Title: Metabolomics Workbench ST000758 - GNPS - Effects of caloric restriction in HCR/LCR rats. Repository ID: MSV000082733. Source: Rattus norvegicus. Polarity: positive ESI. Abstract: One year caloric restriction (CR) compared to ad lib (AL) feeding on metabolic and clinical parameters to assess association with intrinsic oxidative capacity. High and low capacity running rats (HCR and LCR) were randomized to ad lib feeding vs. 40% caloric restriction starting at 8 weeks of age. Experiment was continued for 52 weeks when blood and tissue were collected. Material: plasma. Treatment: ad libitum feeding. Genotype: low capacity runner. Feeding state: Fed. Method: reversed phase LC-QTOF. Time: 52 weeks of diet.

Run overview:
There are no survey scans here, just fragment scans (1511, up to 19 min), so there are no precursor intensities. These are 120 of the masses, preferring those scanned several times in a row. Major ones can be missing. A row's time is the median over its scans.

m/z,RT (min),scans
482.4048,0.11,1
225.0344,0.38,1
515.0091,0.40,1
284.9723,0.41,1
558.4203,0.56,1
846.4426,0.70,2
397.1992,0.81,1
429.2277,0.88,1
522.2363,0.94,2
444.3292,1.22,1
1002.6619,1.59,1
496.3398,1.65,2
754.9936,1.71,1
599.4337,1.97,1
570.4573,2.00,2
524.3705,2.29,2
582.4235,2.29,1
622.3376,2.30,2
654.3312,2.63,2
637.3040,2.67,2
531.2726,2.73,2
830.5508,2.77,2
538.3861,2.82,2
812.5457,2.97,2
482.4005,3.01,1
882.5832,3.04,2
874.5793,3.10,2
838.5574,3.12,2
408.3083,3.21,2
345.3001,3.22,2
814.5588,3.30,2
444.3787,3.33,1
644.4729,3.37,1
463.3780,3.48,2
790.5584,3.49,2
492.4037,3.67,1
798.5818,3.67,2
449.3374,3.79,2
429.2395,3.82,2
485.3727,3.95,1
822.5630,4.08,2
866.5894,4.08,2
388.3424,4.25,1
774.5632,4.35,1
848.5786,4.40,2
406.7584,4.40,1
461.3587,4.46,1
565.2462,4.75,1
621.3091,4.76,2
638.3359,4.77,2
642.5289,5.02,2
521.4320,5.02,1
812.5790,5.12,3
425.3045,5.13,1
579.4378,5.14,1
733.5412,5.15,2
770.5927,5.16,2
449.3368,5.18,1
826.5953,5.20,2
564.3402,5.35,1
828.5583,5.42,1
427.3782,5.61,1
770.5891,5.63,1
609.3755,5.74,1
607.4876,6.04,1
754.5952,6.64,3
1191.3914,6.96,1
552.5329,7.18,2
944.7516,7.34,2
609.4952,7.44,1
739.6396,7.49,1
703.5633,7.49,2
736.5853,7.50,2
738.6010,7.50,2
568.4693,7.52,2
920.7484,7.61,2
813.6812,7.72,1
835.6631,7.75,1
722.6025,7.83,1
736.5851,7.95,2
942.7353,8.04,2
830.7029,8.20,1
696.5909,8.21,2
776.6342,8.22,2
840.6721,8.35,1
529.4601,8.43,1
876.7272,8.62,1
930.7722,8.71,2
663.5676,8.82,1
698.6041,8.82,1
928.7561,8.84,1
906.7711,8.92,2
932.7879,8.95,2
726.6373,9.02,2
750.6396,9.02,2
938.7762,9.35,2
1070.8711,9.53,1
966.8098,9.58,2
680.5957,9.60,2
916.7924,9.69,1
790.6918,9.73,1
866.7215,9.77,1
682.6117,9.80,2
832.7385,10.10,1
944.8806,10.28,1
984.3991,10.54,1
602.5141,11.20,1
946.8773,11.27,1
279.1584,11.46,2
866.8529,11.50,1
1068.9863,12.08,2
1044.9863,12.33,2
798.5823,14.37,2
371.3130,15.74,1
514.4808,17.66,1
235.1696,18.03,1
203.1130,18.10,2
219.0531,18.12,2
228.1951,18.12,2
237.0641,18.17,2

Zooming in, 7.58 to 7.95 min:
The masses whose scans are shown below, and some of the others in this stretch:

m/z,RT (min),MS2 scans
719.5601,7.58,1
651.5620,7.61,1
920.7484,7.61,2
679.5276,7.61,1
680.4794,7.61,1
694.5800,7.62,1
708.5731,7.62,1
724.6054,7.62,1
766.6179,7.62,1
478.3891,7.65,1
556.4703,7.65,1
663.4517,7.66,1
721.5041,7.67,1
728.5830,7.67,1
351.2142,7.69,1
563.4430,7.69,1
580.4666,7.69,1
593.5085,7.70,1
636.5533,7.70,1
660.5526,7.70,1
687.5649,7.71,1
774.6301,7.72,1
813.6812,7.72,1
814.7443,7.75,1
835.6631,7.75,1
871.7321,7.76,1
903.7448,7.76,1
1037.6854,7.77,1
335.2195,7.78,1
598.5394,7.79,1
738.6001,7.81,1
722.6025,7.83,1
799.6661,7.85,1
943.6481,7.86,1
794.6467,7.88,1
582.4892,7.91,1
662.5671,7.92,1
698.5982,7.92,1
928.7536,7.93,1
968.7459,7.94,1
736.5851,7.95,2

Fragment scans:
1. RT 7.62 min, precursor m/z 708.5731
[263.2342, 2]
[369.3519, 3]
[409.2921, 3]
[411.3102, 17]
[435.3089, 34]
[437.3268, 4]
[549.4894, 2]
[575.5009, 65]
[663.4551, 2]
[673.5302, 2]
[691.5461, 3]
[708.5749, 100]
Ion C42H78NO7+, likely [M+NH4]+ of C42H74O7; structure open. Confidence 0.96.
Peaks: 369.3519 C27H45+ | 411.3102 C24H43O5+ | 435.3089 C26H43O5+ | 437.3268 C26H45O5+ | 575.5009 C37H67O4+ | 708.5749 precursor

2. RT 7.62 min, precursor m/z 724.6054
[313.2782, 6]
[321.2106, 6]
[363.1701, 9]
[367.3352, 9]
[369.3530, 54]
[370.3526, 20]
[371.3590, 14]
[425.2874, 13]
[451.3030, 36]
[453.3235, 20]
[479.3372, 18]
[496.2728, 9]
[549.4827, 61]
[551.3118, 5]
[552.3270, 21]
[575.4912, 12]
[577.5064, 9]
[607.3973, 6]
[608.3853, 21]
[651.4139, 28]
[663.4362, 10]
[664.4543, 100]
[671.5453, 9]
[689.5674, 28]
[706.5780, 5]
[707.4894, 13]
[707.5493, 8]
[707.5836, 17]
Neutral losses: NH3 to 707.5836, H2O + NH3 to 689.5674.

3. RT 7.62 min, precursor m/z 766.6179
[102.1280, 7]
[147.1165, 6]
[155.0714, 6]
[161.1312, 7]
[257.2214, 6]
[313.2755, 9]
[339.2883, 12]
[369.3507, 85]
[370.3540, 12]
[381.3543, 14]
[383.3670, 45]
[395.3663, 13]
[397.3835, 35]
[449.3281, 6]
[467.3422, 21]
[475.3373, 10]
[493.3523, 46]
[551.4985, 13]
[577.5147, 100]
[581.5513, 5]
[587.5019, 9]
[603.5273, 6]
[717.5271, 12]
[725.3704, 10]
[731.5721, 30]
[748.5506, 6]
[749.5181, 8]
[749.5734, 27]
Small ions: 155.0714 C8H11O3+, 147.1165 C11H15+, 102.1280 C6H16N+.

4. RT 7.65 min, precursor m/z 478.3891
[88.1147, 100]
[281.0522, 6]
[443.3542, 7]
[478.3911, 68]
Tentative composition C29H52NO4+. Some main peaks are unassigned, so the spectrum may be mixed.

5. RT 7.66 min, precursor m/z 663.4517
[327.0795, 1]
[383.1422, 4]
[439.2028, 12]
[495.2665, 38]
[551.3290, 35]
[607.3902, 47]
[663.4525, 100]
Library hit: Tris(2,4-di-tert-butylphenyl)phosphate; C42H63O4P; [M+H]+; c1cc(C(C)(C)C)cc(C(C)(C)C)c1OP(=O)(Oc1ccc(C(C)(C)C)cc1C(C)(C)C)Oc1ccc(C(C)(C)C)cc1C(C)(C)C.
Peaks: 383.1422 C22H24O4P+ | 439.2028 C26H32O4P+ | 495.2665 C30H40O4P+ | 551.3290 C34H48O4P+ | 607.3902 C38H56O4P+ loss of C4H8 | 663.4525 precursor

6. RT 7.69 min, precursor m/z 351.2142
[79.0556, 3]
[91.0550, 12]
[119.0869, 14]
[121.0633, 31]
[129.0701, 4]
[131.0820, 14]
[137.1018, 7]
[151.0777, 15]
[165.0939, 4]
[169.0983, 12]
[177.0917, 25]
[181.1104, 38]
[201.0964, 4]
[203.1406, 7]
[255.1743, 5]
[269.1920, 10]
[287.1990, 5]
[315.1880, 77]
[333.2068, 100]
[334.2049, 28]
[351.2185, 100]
Ion formula C20H31O5+; adduct and structure open. A better scan would help confirm this.

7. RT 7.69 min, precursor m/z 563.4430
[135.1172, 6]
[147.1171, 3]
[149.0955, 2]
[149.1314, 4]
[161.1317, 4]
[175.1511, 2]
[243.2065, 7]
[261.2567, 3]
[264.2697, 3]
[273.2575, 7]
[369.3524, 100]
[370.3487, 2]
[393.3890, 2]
Tentatively CCCCOc1ccc(C(=O)OC2CCC3(C)C(=CCC4C3CCC3(C)C(C(C)CCCC(C)C)CCC43)C2)cc1 or a related isomer (C38H58O3, [M+H]+). Confidence 0.51.
Peaks: 135.1172 C10H15+ | 273.2575 C20H33+ | 369.3524 C27H45+
Ranked candidates for C38H58O3 [M+H]+: 0.31 CCCCOc1ccc(C(=O)OC2CCC3(C)C(=CCC4C3CCC3(C)C(C(C)CCCC(C)C)CCC43)C2)cc1 | 0.05 CCCCCCCCC1CCC2C3CC=C4CC(OC(=O)c5ccc(OCCCC)cc5)CCC4(C)C3CCC12C (in silico) | 0.03 CCCCc1ccc(C(=O)OOC2CCC3(C)C(=CCC4C3CCC3(C)C(C(C)CCCC(C)C)CCC43)C2)cc1 | 0.61 none of these

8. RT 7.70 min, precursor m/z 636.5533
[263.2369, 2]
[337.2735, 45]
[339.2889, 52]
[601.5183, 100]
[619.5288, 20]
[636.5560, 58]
[M+NH4]+ of DG 18:1_18:2, C39H70O5 (rule-based lipid annotation).
Peaks: 337.2735 C21H37O3+ | 339.2889 C21H39O3+ | 601.5183 C39H69O4+ loss of H2O + NH3 | 619.5288 C39H71O5+ loss of NH3 | 636.5560 precursor

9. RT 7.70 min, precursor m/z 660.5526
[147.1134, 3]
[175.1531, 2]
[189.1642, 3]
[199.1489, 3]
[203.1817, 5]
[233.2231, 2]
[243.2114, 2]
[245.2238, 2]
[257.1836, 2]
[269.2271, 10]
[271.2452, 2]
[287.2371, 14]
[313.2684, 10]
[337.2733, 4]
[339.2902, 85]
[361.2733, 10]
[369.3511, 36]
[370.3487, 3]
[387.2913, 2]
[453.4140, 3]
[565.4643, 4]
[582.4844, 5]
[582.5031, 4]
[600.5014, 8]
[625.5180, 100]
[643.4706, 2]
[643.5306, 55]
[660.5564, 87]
DG 18:1_20:4, C41H70O5, [M+NH4]+; diacylglycerol by its class-specific fragments. Double-bond positions are not determined.
Peaks: 269.2271 C20H29+ | 287.2371 C20H31O+ | 339.2902 C21H39O3+ | 361.2733 C23H37O3+ | 369.3511 C27H45+ | 565.4643 C38H61O3+ | 600.5014 C38H66NO4+ loss of C3H8O | 625.5180 C41H69O4+ loss of H2O + NH3 | 643.5306 C41H71O5+ loss of NH3 | 660.5564 precursor

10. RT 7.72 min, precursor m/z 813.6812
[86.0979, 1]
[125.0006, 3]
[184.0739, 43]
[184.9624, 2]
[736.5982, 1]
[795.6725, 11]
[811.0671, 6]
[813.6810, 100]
Level 3: SM 42:2;O2 | C47H93N2O6P | [M+H]+.
Peaks: 125.0006 C2H6O4P+ | 184.0739 C5H15NO4P+ | 795.6725 C47H92N2O5P+ loss of H2O | 813.6810 precursor

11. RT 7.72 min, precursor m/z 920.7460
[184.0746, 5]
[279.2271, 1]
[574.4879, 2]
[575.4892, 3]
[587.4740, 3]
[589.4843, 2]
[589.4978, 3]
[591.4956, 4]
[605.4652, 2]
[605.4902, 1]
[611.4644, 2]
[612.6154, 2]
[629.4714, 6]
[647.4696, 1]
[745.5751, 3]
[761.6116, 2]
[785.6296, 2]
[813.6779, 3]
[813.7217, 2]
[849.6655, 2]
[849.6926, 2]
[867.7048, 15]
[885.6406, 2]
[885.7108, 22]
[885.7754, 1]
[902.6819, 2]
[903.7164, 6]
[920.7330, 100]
Tentative composition C55H102NO9+. A better scan would help confirm this.

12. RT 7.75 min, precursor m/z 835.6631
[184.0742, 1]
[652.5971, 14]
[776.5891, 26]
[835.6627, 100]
Appears at about the same time as scan 10, and the two masses fit one molecule, C47H93N2O6P, as [M+H]+ there and [M+Na]+ here. [M+Na]+ of SM 42:2;O2, C47H93N2O6P. Confidence 0.95.
Peaks: 776.5891 C44H84NNaO6P+ loss of C3H9N | 835.6627 precursor

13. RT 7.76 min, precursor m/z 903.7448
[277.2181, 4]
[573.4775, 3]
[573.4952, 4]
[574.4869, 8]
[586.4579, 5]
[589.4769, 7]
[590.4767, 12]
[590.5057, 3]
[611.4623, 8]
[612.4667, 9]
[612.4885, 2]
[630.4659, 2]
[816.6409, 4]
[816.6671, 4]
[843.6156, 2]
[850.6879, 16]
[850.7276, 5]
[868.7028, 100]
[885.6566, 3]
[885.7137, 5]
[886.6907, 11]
Tentative composition C55H100NO8+. What was isolated is the M+1 isotope of that ion. Confidence 0.65.

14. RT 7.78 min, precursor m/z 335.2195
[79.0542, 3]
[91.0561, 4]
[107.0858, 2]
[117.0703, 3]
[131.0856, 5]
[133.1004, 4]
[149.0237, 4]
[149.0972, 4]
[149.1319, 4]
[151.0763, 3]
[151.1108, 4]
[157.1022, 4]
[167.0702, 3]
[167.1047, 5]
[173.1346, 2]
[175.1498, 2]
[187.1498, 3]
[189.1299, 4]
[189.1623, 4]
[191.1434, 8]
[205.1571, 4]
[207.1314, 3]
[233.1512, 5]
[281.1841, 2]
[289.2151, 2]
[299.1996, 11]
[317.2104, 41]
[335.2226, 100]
Ion C20H31O4+, likely [M+H]+ of C20H30O4; structure open. Confidence 0.77.
Peaks: 79.0542 C6H7+ | 107.0858 C8H11+ | 117.0703 C9H9+ | 131.0856 C10H11+ | 133.1004 C10H13+ | 149.0237 C8H5O3+ | 149.0972 C10H13O+ | 149.1319 C11H17+ | 151.0763 C9H11O2+ | 157.1022 C12H13+ | 167.0702 C9H11O3+ | 191.1434 C13H19O+ | 289.2151 C19H29O2+ loss of CH2O2 | 299.1996 C20H27O2+ loss of 2 H2O | 317.2104 C20H29O3+ loss of H2O | 335.2226 precursor

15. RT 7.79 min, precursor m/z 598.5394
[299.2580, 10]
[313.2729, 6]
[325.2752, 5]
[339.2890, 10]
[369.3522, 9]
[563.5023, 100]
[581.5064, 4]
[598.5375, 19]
Ion C36H72NO5+, likely [M+NH4]+ of C36H68O5; structure open. Confidence 0.99.
Peaks: 299.2580 C18H35O3+ | 313.2729 C19H37O3+ | 325.2752 C20H37O3+ | 339.2890 C21H39O3+ | 563.5023 C36H67O4+ loss of H2O + NH3 | 598.5375 precursor

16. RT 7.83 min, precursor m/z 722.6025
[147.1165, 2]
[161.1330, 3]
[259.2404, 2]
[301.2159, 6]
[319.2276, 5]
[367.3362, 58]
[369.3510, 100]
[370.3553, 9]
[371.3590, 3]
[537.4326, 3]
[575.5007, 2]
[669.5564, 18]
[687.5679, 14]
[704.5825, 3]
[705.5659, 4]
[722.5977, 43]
Likely the lipid CE 20:4;O2 (C47H76O4, [M+NH4]+). Confidence 0.88.
Peaks: 301.2159 C20H29O2+ | 319.2276 C20H31O3+ | 367.3362 C27H43+ | 369.3510 C27H45+ | 687.5679 C47H75O3+ loss of H2O + NH3

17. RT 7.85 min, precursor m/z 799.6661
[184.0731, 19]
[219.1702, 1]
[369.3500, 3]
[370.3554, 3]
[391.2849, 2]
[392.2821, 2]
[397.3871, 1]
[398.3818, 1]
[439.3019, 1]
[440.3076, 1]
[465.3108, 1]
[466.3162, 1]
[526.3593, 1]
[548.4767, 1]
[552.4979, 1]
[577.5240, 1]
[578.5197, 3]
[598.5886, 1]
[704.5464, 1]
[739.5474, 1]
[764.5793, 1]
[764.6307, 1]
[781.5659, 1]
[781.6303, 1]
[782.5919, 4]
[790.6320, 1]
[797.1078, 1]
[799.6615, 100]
SM 41:2;O2, C46H91N2O6P, [M+H]+; sphingomyelin by its class-specific fragments.
Peaks: 184.0731 C5H15NO4P+ | 465.3108 C22H46N2O6P+ | 764.6307 C46H87NO5P+ loss of H2O + NH3 | 799.6615 precursor

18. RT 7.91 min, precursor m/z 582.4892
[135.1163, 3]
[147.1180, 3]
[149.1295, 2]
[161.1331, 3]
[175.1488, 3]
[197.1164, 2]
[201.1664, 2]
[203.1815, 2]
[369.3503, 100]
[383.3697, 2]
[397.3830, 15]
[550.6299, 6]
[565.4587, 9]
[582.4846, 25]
Ion C38H64NO3+, likely [M+NH4]+ of C38H60O3; structure open. Confidence 0.88. Likely class: Steroids and steroid derivatives.
Peaks: 369.3503 C27H45+ | 397.3830 C29H49+ | 565.4587 C38H61O3+ loss of NH3 | 582.4846 precursor
Ranked candidates for C38H60O3 [M+NH4]+: 0.07 CC(C)CCCC(C)C1CCC2C3CC=C4CC(OC(=O)C56CC7CC(CC(C7)C5O)C6)CCC4(C)C3CCC12C (in silico) | 0.04 CCCCCCc1ccc(C(=O)OC2CCC3(C)C(=CCC4C3CCC3(C)C(C(C)CCCC(C)C)CCC43)C2)o1 (in silico) | 0.89 none of these

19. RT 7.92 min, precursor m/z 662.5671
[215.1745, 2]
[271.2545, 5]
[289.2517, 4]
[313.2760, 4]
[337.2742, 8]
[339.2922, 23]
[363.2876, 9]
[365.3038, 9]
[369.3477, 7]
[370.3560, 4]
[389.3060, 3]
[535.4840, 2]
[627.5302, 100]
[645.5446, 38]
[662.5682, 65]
The ion is best explained as C41H76NO5+.
Peaks: 337.2742 C21H37O3+ | 363.2876 C23H39O3+ | 365.3038 C23H41O3+ | 645.5446 C41H73O5+ loss of NH3 | 662.5682 precursor

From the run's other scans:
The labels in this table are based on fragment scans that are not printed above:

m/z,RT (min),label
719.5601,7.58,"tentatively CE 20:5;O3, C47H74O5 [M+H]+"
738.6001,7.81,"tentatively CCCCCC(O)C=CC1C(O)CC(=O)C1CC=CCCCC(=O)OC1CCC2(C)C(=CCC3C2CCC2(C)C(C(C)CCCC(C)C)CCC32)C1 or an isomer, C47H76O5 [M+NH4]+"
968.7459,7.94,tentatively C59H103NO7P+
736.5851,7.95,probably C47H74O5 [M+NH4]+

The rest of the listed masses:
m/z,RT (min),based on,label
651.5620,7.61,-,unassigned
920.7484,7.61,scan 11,tentatively C55H102NO9+
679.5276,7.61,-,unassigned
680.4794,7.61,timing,"probably [M+NH4]+ of the molecule that gives 663.4517 (putatively Tris(2,4-di-tert-butylphenyl)phosphate), usually a lab contaminant"
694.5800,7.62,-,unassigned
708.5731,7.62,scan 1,probably C42H74O7 [M+NH4]+
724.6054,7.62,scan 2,unassigned
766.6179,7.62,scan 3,unassigned
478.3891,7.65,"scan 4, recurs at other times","tentatively C29H52NO4+ (the spectrum may be mixed) (perhaps background, or a peak's tail)"
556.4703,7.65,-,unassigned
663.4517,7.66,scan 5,"putatively Tris(2,4-di-tert-butylphenyl)phosphate, C42H63O4P [M+H]+, usually a lab contaminant"
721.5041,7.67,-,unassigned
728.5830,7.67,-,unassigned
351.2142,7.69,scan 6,probably C20H31O5+
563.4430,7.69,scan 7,"tentatively CCCCOc1ccc(C(=O)OC2CCC3(C)C(=CCC4C3CCC3(C)C(C(C)CCCC(C)C)CCC43)C2)cc1 or an isomer, C38H58O3 [M+H]+"
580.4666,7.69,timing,probably [M+NH4]+ of the molecule that gives 563.4430 (C38H58O3)
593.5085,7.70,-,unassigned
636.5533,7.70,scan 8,"DG 18:1_18:2, C39H70O5 [M+NH4]+"
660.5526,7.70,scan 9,"DG 18:1_20:4, C41H70O5 [M+NH4]+"
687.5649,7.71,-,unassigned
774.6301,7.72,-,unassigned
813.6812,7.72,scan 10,"SM 42:2;O2, C47H93N2O6P [M+H]+"
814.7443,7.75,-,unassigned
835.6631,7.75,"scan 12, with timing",probably [M+Na]+ of the molecule that gives 813.6812 (SM 42:2;O2)
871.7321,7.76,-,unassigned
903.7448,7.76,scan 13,perhaps an isotope peak of C55H100NO8+
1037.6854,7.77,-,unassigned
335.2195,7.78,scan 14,probably C20H30O4 [M+H]+
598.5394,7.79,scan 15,probably C36H68O5 [M+NH4]+
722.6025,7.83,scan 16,"likely CE 20:4;O2, C47H76O4 [M+NH4]+"
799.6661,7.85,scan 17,"SM 41:2;O2, C46H91N2O6P [M+H]+"
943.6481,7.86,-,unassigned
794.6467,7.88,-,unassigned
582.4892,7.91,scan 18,probably C38H60O3 [M+NH4]+
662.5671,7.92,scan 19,C41H76NO5+
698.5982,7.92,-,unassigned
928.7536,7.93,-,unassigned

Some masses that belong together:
- At 7.66 min, 2 masses probably come from one molecule, putatively Tris(2,4-di-tert-butylphenyl)phosphate (C42H63O4P), usually a lab contaminant: 663.4517 [M+H]+ and 680.4794 [M+NH4]+.
- At 7.69 min, 2 masses probably come from one molecule, tentatively CCCCOc1ccc(C(=O)OC2CCC3(C)C(=CCC4C3CCC3(C)C(C(C)CCCC(C)C)CCC43)C2)cc1 or an isomer (C38H58O3): 563.4430 [M+H]+ and 580.4666 [M+NH4]+.
- At 7.72 min, 2 masses probably come from one molecule, SM 42:2;O2 (C47H93N2O6P): 813.6812 [M+H]+ and 835.6631 [M+Na]+.